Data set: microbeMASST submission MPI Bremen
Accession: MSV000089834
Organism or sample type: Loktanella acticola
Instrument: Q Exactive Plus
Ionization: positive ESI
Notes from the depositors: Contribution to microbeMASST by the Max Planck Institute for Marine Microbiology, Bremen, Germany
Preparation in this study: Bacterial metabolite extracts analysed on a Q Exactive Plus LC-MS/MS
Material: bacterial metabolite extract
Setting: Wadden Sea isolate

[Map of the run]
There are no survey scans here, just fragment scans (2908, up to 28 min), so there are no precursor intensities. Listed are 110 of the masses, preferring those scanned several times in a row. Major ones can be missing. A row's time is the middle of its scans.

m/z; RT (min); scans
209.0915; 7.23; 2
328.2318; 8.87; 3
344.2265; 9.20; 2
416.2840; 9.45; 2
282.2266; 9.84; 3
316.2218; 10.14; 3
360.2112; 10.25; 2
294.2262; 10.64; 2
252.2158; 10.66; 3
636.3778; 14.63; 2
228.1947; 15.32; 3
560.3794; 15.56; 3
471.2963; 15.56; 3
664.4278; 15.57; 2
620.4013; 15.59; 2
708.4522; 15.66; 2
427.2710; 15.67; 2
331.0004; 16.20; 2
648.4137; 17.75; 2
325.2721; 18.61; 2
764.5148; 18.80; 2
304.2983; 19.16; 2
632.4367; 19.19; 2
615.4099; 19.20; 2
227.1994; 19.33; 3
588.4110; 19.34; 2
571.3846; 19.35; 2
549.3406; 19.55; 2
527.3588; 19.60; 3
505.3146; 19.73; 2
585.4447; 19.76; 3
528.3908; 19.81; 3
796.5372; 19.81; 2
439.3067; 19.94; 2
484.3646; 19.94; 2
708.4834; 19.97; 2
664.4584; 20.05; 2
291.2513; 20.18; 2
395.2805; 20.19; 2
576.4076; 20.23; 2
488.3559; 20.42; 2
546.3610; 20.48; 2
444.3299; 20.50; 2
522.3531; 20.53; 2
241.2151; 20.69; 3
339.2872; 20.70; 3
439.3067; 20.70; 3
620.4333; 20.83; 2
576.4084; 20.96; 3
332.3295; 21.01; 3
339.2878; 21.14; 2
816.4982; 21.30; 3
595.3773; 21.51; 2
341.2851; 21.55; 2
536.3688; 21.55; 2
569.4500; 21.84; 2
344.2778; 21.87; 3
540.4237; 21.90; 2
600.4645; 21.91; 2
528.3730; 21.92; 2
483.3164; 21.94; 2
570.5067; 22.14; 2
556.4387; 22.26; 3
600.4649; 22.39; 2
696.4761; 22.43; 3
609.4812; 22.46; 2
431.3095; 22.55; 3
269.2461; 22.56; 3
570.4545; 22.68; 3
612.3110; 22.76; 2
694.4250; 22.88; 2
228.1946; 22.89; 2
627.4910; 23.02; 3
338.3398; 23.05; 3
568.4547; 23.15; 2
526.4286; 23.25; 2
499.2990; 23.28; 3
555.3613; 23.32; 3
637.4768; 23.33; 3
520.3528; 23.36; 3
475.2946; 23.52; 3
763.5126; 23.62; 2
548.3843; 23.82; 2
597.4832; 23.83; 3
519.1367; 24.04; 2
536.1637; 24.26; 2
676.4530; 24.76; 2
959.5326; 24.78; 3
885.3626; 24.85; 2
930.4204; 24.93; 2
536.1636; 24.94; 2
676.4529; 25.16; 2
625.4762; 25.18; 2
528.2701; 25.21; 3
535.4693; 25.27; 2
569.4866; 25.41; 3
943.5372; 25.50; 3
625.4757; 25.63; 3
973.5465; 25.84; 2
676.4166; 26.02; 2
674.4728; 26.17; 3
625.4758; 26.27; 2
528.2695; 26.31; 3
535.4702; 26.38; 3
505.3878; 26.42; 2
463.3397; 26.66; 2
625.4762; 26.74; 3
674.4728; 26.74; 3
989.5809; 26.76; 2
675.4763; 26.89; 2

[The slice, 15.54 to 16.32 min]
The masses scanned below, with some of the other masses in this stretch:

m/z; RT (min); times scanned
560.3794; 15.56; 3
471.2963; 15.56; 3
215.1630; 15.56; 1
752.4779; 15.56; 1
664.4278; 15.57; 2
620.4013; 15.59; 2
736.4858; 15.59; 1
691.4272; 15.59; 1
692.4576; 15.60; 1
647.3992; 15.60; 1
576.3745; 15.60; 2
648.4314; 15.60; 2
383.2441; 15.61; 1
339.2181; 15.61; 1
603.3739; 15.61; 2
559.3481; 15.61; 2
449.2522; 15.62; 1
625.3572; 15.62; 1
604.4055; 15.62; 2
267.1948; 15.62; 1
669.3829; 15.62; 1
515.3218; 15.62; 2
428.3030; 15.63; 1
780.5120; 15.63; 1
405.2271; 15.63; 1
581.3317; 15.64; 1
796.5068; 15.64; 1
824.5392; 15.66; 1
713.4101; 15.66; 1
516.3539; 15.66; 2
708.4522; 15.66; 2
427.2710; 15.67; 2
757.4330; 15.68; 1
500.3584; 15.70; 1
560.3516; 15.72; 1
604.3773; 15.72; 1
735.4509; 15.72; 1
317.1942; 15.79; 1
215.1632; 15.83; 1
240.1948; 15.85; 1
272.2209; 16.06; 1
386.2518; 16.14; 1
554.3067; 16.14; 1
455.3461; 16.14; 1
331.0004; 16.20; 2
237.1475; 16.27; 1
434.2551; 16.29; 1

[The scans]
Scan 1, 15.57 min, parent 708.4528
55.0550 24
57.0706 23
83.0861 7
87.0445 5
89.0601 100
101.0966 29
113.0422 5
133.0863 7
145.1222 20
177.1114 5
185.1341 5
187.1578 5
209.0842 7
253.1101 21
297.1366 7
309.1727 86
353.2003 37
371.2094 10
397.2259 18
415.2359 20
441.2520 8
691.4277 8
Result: Best ion formula, uncertain: C32H70NO13S+. (p = 0.81).
Assigned peaks:
m/z 55.0550 C4H7+
m/z 57.0706 C4H9+
m/z 83.0861 C6H11+
m/z 87.0445 C4H7O2+
m/z 89.0601 C4H9O2+
m/z 101.0966 C6H13O+
m/z 113.0422 C6H9S+
m/z 133.0863 C6H13O3+
m/z 145.1222 C8H17O2+
m/z 177.1114 C8H17O4+
m/z 209.0842 C8H17O4S+
m/z 253.1101 C10H21O5S+
m/z 297.1366 C12H25O6S+
m/z 309.1727 C14H29O5S+
m/z 353.2003 C19H31NO3S+•
m/z 371.2094 C16H35O7S+
m/z 415.2359 C18H39O8S+
m/z 691.4277 C32H67O13S+

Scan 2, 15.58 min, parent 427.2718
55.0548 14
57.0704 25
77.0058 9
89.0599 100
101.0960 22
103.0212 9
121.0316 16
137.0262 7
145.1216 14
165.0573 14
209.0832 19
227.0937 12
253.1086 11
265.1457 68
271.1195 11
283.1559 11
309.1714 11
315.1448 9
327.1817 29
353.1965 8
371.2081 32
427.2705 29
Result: Likely formula C20H42O7S ([M+H]+, ion C20H43O7S+). (p = 0.81). Likely class: Organooxygen compounds.
Assigned peaks:
m/z 55.0548 C4H7+
m/z 57.0704 C4H9+
m/z 77.0058 C2H5OS+
m/z 89.0599 C4H9O2+
m/z 101.0960 C6H13O+
m/z 103.0212 C4H7OS+
m/z 121.0316 C4H9O2S+
m/z 137.0262 C4H9O3S+
m/z 145.1216 C8H17O2+
m/z 165.0573 C6H13O3S+
m/z 209.0832 C8H17O4S+
m/z 227.0937 C8H19O5S+
m/z 265.1457 C12H25O4S+
m/z 271.1195 C10H23O6S+
m/z 283.1559 C12H27O5S+
m/z 309.1714 C14H29O5S+
m/z 371.2081 C16H35O7S+
m/z 427.2705 C20H43O7S+ precursor
Candidates for C20H42O7S [M+H]+, with the chance of each:
CCCCOCCOCCOCCS(=O)CCOCCOCCOCCCC (in silico) (11%)
none of these (89%)

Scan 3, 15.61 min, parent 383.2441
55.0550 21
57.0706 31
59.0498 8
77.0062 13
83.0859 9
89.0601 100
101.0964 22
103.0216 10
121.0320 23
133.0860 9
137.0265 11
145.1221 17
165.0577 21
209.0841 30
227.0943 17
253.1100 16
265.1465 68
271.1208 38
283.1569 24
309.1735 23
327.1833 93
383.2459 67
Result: Best ion formula, uncertain: C18H39O6S+. (p = 0.59).
Assigned peaks:
m/z 55.0550 C4H7+
m/z 57.0706 C4H9+
m/z 59.0498 C3H7O+
m/z 77.0062 C2H5OS+
m/z 83.0859 C6H11+
m/z 89.0601 C4H9O2+
m/z 101.0964 C6H13O+
m/z 103.0216 C4H7OS+
m/z 121.0320 C4H9O2S+
m/z 133.0860 C6H13O3+
m/z 137.0265 C4H9O3S+
m/z 145.1221 C8H17O2+
m/z 165.0577 C6H13O3S+
m/z 209.0841 C8H17O4S+
m/z 227.0943 C8H19O5S+
m/z 253.1100 C10H21O5S+
m/z 265.1465 C12H25O4S+
m/z 271.1208 C10H23O6S+
m/z 283.1569 C12H27O5S+
m/z 309.1735 C14H29O5S+
m/z 327.1833 C14H31O6S+
m/z 383.2459 C18H39O6S+ precursor

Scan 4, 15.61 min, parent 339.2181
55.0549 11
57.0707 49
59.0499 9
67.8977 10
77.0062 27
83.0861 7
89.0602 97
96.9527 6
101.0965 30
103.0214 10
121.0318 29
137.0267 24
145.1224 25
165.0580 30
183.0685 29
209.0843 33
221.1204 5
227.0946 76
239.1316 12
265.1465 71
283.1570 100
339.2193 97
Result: Best ion formula, uncertain: C16H35O5S+. (p = 0.66).
Assigned peaks:
m/z 55.0549 C4H7+
m/z 57.0707 C4H9+
m/z 59.0499 C3H7O+
m/z 77.0062 C2H5OS+
m/z 83.0861 C6H11+
m/z 89.0602 C4H9O2+
m/z 101.0965 C6H13O+
m/z 103.0214 C4H7OS+
m/z 121.0318 C4H9O2S+
m/z 137.0267 C4H9O3S+
m/z 145.1224 C8H17O2+
m/z 165.0580 C6H13O3S+
m/z 183.0685 C6H15O4S+
m/z 209.0843 C8H17O4S+
m/z 221.1204 C10H21O3S+
m/z 227.0946 C8H19O5S+
m/z 239.1316 C10H23O4S+
m/z 265.1465 C12H25O4S+
m/z 283.1570 C12H27O5S+
m/z 339.2193 C16H35O5S+ precursor
Candidates for C16H34O5S [M+H]+, with the chance of each:
CCCCOCCOCCS(=O)CCOCCOCCCC (in silico) (16%)
none of these (84%)

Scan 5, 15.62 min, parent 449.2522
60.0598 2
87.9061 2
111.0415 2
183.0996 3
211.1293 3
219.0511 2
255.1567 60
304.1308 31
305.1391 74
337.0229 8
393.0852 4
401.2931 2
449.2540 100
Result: Elutes with scan 2, and together they fit one molecule, C20H42O7S, as [M+H]+ there and [M+Na]+ here. The ion is then C20H42NaO7S+.
Assigned peaks:
m/z 183.0996 C8H16NaO3+
m/z 255.1567 C12H24NaO4+
m/z 305.1391 C12H26NaO5S+
m/z 449.2540 C20H42NaO7S+ precursor
Candidates for C20H42O7S [M+Na]+, with the chance of each:
CCCCOCCOCCOCCOCCS(=O)CCOCCOCCCC (in silico) (15%)
none of these (85%)

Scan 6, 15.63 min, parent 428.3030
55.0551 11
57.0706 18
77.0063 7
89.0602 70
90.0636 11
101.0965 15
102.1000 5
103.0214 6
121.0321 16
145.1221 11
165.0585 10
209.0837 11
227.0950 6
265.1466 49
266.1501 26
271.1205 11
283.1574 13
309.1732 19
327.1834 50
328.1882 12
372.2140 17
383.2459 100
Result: Likely formula C20H42O6S ([M+NH4]+, ion C20H46NO6S+). (p = 0.81).
Assigned peaks:
m/z 55.0551 C4H7+
m/z 57.0706 C4H9+
m/z 77.0063 C2H5OS+
m/z 89.0602 C4H9O2+
m/z 101.0965 C6H13O+
m/z 103.0214 C4H7OS+
m/z 121.0321 C4H9O2S+
m/z 145.1221 C8H17O2+
m/z 165.0585 C6H13O3S+
m/z 209.0837 C8H17O4S+
m/z 227.0950 C8H19O5S+
m/z 271.1205 C10H23O6S+
m/z 283.1574 C12H27O5S+
m/z 327.1834 C14H31O6S+
m/z 383.2459 C18H39O6S+
Candidates for C20H42O6S [M+NH4]+, with the chance of each:
CCCCCCOCCOCCS(=O)CCOCCOCCOCCCC (in silico) (11%)
none of these (89%)

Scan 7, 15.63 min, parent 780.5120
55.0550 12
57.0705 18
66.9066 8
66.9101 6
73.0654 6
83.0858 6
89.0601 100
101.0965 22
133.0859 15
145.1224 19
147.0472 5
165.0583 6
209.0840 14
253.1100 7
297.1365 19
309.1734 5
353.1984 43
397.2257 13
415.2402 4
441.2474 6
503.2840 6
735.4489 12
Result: Fragments with one fitting formula: 145.1224 C8H17O2+, 133.0859 C6H13O3+, 101.0965 C6H13O+, 89.0601 C4H9O2+, 83.0858 C6H11+. Commonly read as 133.0859 (polyethylene glycol unit), 89.0601 (polyethylene glycol unit), though other structures fit. Formula: undetermined. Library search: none.

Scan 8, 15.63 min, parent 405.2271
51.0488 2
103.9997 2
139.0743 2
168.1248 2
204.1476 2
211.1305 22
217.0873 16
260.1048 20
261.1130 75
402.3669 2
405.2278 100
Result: Best ion formula, uncertain: C18H38NaO6S+. (p = 0.52).
Assigned peaks:
m/z 211.1305 C10H20NaO3+
m/z 217.0873 C8H18NaO3S+
m/z 261.1130 C10H22NaO4S+
m/z 405.2278 C18H38NaO6S+ precursor
Candidates for C18H38O6S [M+Na]+, with the chance of each:
CCCCOCCOCCOCCS(=O)CCOCCOCCCC (in silico) (16%)
none of these (84%)

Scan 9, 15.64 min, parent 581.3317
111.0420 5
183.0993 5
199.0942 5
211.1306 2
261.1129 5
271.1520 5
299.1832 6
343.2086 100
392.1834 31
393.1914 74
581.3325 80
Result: Best ion formula, uncertain: C26H54NaO10S+. Another ion of the same compound would help confirm this. (p = 0.69).
Assigned peaks:
m/z 111.0420 C4H8NaO2+
m/z 183.0993 C8H16NaO3+
m/z 199.0942 C8H16NaO4+
m/z 261.1129 C10H22NaO4S+
m/z 343.2086 C16H32NaO6+
m/z 393.1914 C16H34NaO7S+
m/z 581.3325 C26H54NaO10S+ precursor

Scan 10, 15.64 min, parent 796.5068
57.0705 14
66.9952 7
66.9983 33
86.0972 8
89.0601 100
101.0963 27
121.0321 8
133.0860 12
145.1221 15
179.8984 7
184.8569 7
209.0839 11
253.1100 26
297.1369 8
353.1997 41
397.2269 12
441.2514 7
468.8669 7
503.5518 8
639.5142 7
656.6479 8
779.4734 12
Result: Fragments with one fitting formula: 145.1221 C8H17O2+, 133.0860 C6H13O3+, 101.0963 C6H13O+, 89.0601 C4H9O2+. Commonly read as 89.0601 (polyethylene glycol unit), though other structures fit. Formula: undetermined. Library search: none.

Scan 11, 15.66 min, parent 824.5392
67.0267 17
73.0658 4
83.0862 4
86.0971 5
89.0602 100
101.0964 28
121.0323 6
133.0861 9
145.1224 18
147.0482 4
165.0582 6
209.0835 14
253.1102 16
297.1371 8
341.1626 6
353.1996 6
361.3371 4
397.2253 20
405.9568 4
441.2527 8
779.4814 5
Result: Fragments with one fitting formula: 145.1224 C8H17O2+, 133.0861 C6H13O3+, 101.0964 C6H13O+, 89.0602 C4H9O2+. Commonly read as 89.0602 (polyethylene glycol unit), though other structures fit. Formula: undetermined. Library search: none.

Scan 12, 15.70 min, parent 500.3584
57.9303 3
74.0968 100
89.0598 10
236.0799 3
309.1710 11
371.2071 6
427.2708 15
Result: Fragments with one fitting formula: 89.0598 C4H9O2+, 74.0968 C4H12N+. Formula: undetermined. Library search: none.

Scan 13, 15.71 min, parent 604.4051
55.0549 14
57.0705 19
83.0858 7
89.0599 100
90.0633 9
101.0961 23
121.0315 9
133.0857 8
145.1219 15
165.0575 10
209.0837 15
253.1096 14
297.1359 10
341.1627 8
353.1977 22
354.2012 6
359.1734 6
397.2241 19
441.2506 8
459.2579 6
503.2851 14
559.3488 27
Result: Best ion formula, uncertain: C28H62NO10S+. A better scan would help confirm this. (p = 0.68).
Assigned peaks:
m/z 55.0549 C4H7+
m/z 57.0705 C4H9+
m/z 83.0858 C6H11+
m/z 89.0599 C4H9O2+
m/z 101.0961 C6H13O+
m/z 121.0315 C4H9O2S+
m/z 133.0857 C6H13O3+
m/z 145.1219 C8H17O2+
m/z 165.0575 C6H13O3S+
m/z 209.0837 C8H17O4S+
m/z 253.1096 C10H21O5S+
m/z 297.1359 C12H25O6S+
m/z 359.1734 C14H31O8S+
m/z 559.3488 C26H55O10S+

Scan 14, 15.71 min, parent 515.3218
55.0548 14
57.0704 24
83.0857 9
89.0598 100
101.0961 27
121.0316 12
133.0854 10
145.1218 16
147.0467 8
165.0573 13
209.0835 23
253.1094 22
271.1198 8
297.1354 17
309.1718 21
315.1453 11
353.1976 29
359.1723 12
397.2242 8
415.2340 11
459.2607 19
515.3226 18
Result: Best ion formula, uncertain: C24H51O9S+. (p = 0.70).
Assigned peaks:
m/z 55.0548 C4H7+
m/z 57.0704 C4H9+
m/z 83.0857 C6H11+
m/z 89.0598 C4H9O2+
m/z 101.0961 C6H13O+
m/z 121.0316 C4H9O2S+
m/z 133.0854 C6H13O3+
m/z 145.1218 C8H17O2+
m/z 147.0467 C6H11O2S+
m/z 165.0573 C6H13O3S+
m/z 209.0835 C8H17O4S+
m/z 253.1094 C10H21O5S+
m/z 271.1198 C10H23O6S+
m/z 297.1354 C12H25O6S+
m/z 309.1718 C14H29O5S+
m/z 353.1976 C16H33O6S+
m/z 359.1723 C14H31O8S+
m/z 397.2242 C18H37O7S+
m/z 415.2340 C18H39O8S+
m/z 459.2607 C20H43O9S+
m/z 515.3226 C24H51O9S+ precursor

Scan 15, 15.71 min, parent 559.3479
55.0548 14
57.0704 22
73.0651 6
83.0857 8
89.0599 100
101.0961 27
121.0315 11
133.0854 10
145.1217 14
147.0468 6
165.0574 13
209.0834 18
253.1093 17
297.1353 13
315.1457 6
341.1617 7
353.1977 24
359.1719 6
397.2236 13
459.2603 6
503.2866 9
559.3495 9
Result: Best ion formula, uncertain: C26H55O10S+. (p = 0.63).
Assigned peaks:
m/z 55.0548 C4H7+
m/z 57.0704 C4H9+
m/z 73.0651 C4H9O+
m/z 83.0857 C6H11+
m/z 89.0599 C4H9O2+
m/z 101.0961 C6H13O+
m/z 121.0315 C4H9O2S+
m/z 133.0854 C6H13O3+
m/z 145.1217 C8H17O2+
m/z 147.0468 C6H11O2S+
m/z 165.0574 C6H13O3S+
m/z 209.0834 C8H17O4S+
m/z 253.1093 C10H21O5S+
m/z 297.1353 C12H25O6S+
m/z 315.1457 C12H27O7S+
m/z 341.1617 C14H29O7S+
m/z 353.1977 C16H33O6S+
m/z 359.1719 C14H31O8S+
m/z 397.2236 C18H37O7S+
m/z 459.2603 C20H43O9S+
m/z 503.2866 C22H47O10S+
m/z 559.3495 C26H55O10S+ precursor

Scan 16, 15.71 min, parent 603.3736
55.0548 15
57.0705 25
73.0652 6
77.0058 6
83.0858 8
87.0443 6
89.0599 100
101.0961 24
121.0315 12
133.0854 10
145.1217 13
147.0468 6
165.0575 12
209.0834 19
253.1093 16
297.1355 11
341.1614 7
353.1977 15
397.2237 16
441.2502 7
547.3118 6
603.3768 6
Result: Best ion formula, uncertain: C32H51N4O7+. This spectrum alone may not be enough to confirm it. (p = 0.52).
Assigned peaks:
m/z 55.0548 C4H7+
m/z 57.0705 C4H9+
m/z 73.0652 C4H9O+
m/z 83.0858 C6H11+
m/z 87.0443 C4H7O2+
m/z 101.0961 C6H13O+
m/z 145.1217 C8H17O2+
m/z 165.0575 C12H7N+•
m/z 209.0834 C14H11NO+•
m/z 253.1093 C16H15NO2+•
m/z 297.1355 C18H19NO3+•
m/z 353.1977 C20H25N4O2+
m/z 397.2237 C22H29N4O3+
m/z 547.3118 C28H43N4O7+
m/z 603.3768 C32H51N4O7+ precursor

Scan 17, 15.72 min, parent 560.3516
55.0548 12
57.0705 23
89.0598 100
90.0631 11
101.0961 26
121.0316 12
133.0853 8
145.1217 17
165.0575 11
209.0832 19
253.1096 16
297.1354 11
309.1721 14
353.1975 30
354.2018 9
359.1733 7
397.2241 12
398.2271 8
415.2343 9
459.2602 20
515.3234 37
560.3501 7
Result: Fragments with one fitting formula: 145.1217 C8H17O2+, 133.0853 C6H13O3+, 101.0961 C6H13O+, 89.0598 C4H9O2+. Commonly read as 89.0598 (polyethylene glycol unit), though other structures fit. Formula: undetermined. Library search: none.

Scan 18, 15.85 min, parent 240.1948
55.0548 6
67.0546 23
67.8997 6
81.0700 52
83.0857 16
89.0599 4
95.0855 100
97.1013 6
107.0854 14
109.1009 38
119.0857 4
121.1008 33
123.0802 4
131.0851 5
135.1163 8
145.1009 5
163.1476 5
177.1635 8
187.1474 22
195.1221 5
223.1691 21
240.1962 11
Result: Composition C14H26NO2+; not identified further. (p = 0.99).
Assigned peaks:
m/z 55.0548 C4H7+
m/z 67.0546 C5H7+
m/z 81.0700 C6H9+
m/z 83.0857 C6H11+
m/z 95.0855 C7H11+
m/z 97.1013 C7H13+
m/z 107.0854 C8H11+
m/z 109.1009 C8H13+
m/z 119.0857 C9H11+
m/z 121.1008 C9H13+
m/z 123.0802 C8H11O+
m/z 131.0851 C10H11+
m/z 135.1163 C10H15+
m/z 145.1009 C11H13+
m/z 163.1476 C12H19+
m/z 177.1635 C13H21+
m/z 187.1474 C14H19+
m/z 223.1691 C14H23O2+
m/z 240.1962 C14H26NO2+ precursor

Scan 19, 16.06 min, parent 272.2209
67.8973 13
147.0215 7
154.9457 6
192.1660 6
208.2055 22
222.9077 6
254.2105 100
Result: Composition C15H30NO3+; not identified further. (p = 0.98).
Assigned peaks:
m/z 208.2055 C14H26N+
m/z 254.2105 C15H28NO2+

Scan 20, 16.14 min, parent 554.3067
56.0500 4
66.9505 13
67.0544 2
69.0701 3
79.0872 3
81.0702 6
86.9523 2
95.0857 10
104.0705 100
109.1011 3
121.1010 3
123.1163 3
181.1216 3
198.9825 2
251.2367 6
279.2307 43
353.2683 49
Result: Fragments with one fitting formula: 104.0705 C4H10NO2+, 95.0857 C7H11+, 81.0702 C6H9+. Candidate ion formulas, none certain: C30H45NNaO7+, score 0.13; C32H44NO7+, score 0.09. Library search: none.

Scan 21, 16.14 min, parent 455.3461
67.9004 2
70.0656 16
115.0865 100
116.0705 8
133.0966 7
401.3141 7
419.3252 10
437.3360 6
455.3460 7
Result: Likely formula C25H46N2O5 ([M+H]+, ion C25H47N2O5+). (p = 0.80).
Assigned peaks:
m/z 70.0656 C4H8N+
m/z 115.0865 C5H11N2O+
m/z 116.0705 C5H10NO2+
m/z 133.0966 C5H13N2O2+
m/z 401.3141 C25H41N2O2+
m/z 419.3252 C25H43N2O3+
m/z 437.3360 C25H45N2O4+
m/z 455.3460 C25H47N2O5+ precursor

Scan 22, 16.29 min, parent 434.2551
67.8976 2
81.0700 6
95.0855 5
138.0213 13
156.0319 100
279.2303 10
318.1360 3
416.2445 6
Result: Fragments with one fitting formula: 81.0700 C6H9+. Candidate ion formulas, none certain: C24H37ClN3O2+, score 0.12. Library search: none.

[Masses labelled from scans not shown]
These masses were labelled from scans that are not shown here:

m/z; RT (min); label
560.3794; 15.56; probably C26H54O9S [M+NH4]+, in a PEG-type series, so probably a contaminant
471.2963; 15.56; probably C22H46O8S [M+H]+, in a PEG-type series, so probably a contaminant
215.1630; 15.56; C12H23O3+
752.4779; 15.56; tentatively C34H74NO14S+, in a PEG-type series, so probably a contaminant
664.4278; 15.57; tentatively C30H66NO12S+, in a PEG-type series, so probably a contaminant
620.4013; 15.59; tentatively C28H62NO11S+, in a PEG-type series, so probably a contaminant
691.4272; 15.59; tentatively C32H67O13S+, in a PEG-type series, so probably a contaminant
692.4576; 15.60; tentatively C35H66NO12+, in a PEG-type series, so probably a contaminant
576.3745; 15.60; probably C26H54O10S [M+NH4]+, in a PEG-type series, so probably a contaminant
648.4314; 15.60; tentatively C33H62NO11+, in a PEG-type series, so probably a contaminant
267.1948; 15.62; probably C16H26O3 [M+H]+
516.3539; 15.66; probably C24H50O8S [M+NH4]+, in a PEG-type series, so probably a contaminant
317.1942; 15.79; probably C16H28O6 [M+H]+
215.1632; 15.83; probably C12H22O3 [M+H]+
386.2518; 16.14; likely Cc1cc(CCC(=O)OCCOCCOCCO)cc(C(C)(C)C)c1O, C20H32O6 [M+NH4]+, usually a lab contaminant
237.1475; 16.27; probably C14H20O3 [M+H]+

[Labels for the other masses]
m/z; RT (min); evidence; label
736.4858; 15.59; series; probably an ethoxylated polymer, one of a series 44.026 Da apart in neutral mass
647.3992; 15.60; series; probably an ethoxylated polymer, one of a series 44.026 Da apart in neutral mass
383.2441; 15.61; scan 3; tentatively C18H39O6S+, in a PEG-type series, so probably a contaminant
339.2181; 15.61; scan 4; tentatively C16H35O5S+, in a PEG-type series, so probably a contaminant
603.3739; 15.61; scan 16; tentatively C32H51N4O7+
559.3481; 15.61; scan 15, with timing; probably [M+H]+ of the molecule that gives 576.3745 (C26H54O10S), in a PEG-type series, so probably a contaminant
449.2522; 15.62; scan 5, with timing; probably [M+Na]+ of the molecule that gives 427.2710 (C20H42O7S), in a PEG-type series, so probably a contaminant
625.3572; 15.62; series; probably an ethoxylated polymer, one of a series 44.026 Da apart in neutral mass
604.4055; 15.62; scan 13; tentatively C28H62NO10S+, in a PEG-type series, so probably a contaminant
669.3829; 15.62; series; probably an ethoxylated polymer, one of a series 44.026 Da apart in neutral mass
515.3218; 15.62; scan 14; tentatively C24H51O9S+, in a PEG-type series, so probably a contaminant
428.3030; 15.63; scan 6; probably C20H42O6S [M+NH4]+, in a PEG-type series, so probably a contaminant
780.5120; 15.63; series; probably an ethoxylated polymer, one of a series 44.026 Da apart in neutral mass
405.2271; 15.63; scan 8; tentatively C18H38NaO6S+, in a PEG-type series, so probably a contaminant
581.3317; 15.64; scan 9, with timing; probably [M+Na]+ of the molecule that gives 576.3745 (C26H54O10S), in a PEG-type series, so probably a contaminant
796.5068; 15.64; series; probably an ethoxylated polymer, one of a series 44.026 Da apart in neutral mass
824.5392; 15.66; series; probably an ethoxylated polymer, one of a series 44.026 Da apart in neutral mass
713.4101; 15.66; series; probably an ethoxylated polymer, one of a series 44.026 Da apart in neutral mass
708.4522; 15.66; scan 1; tentatively C32H70NO13S+, in a PEG-type series, so probably a contaminant
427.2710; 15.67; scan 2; probably C20H42O7S [M+H]+, in a PEG-type series, so probably a contaminant
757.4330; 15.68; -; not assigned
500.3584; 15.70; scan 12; not assigned
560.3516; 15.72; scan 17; not assigned
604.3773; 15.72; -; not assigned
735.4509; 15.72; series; probably an ethoxylated polymer, one of a series 44.026 Da apart in neutral mass
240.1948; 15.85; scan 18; C14H26NO2+
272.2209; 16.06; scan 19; C15H30NO3+
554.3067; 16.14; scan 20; not assigned
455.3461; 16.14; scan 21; probably C25H46N2O5 [M+H]+
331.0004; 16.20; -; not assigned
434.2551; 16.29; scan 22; not assigned

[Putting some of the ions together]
- At 15.60 min, 3 masses probably come from one molecule, C26H54O10S, in a PEG-type series, so probably a contaminant: 576.3745 [M+NH4]+, 559.3481 [M+H]+ and 581.3317 [M+Na]+.
- At 15.67 min, 2 masses probably come from one molecule, C20H42O7S, in a PEG-type series, so probably a contaminant: 427.2710 [M+H]+ and 449.2522 [M+Na]+.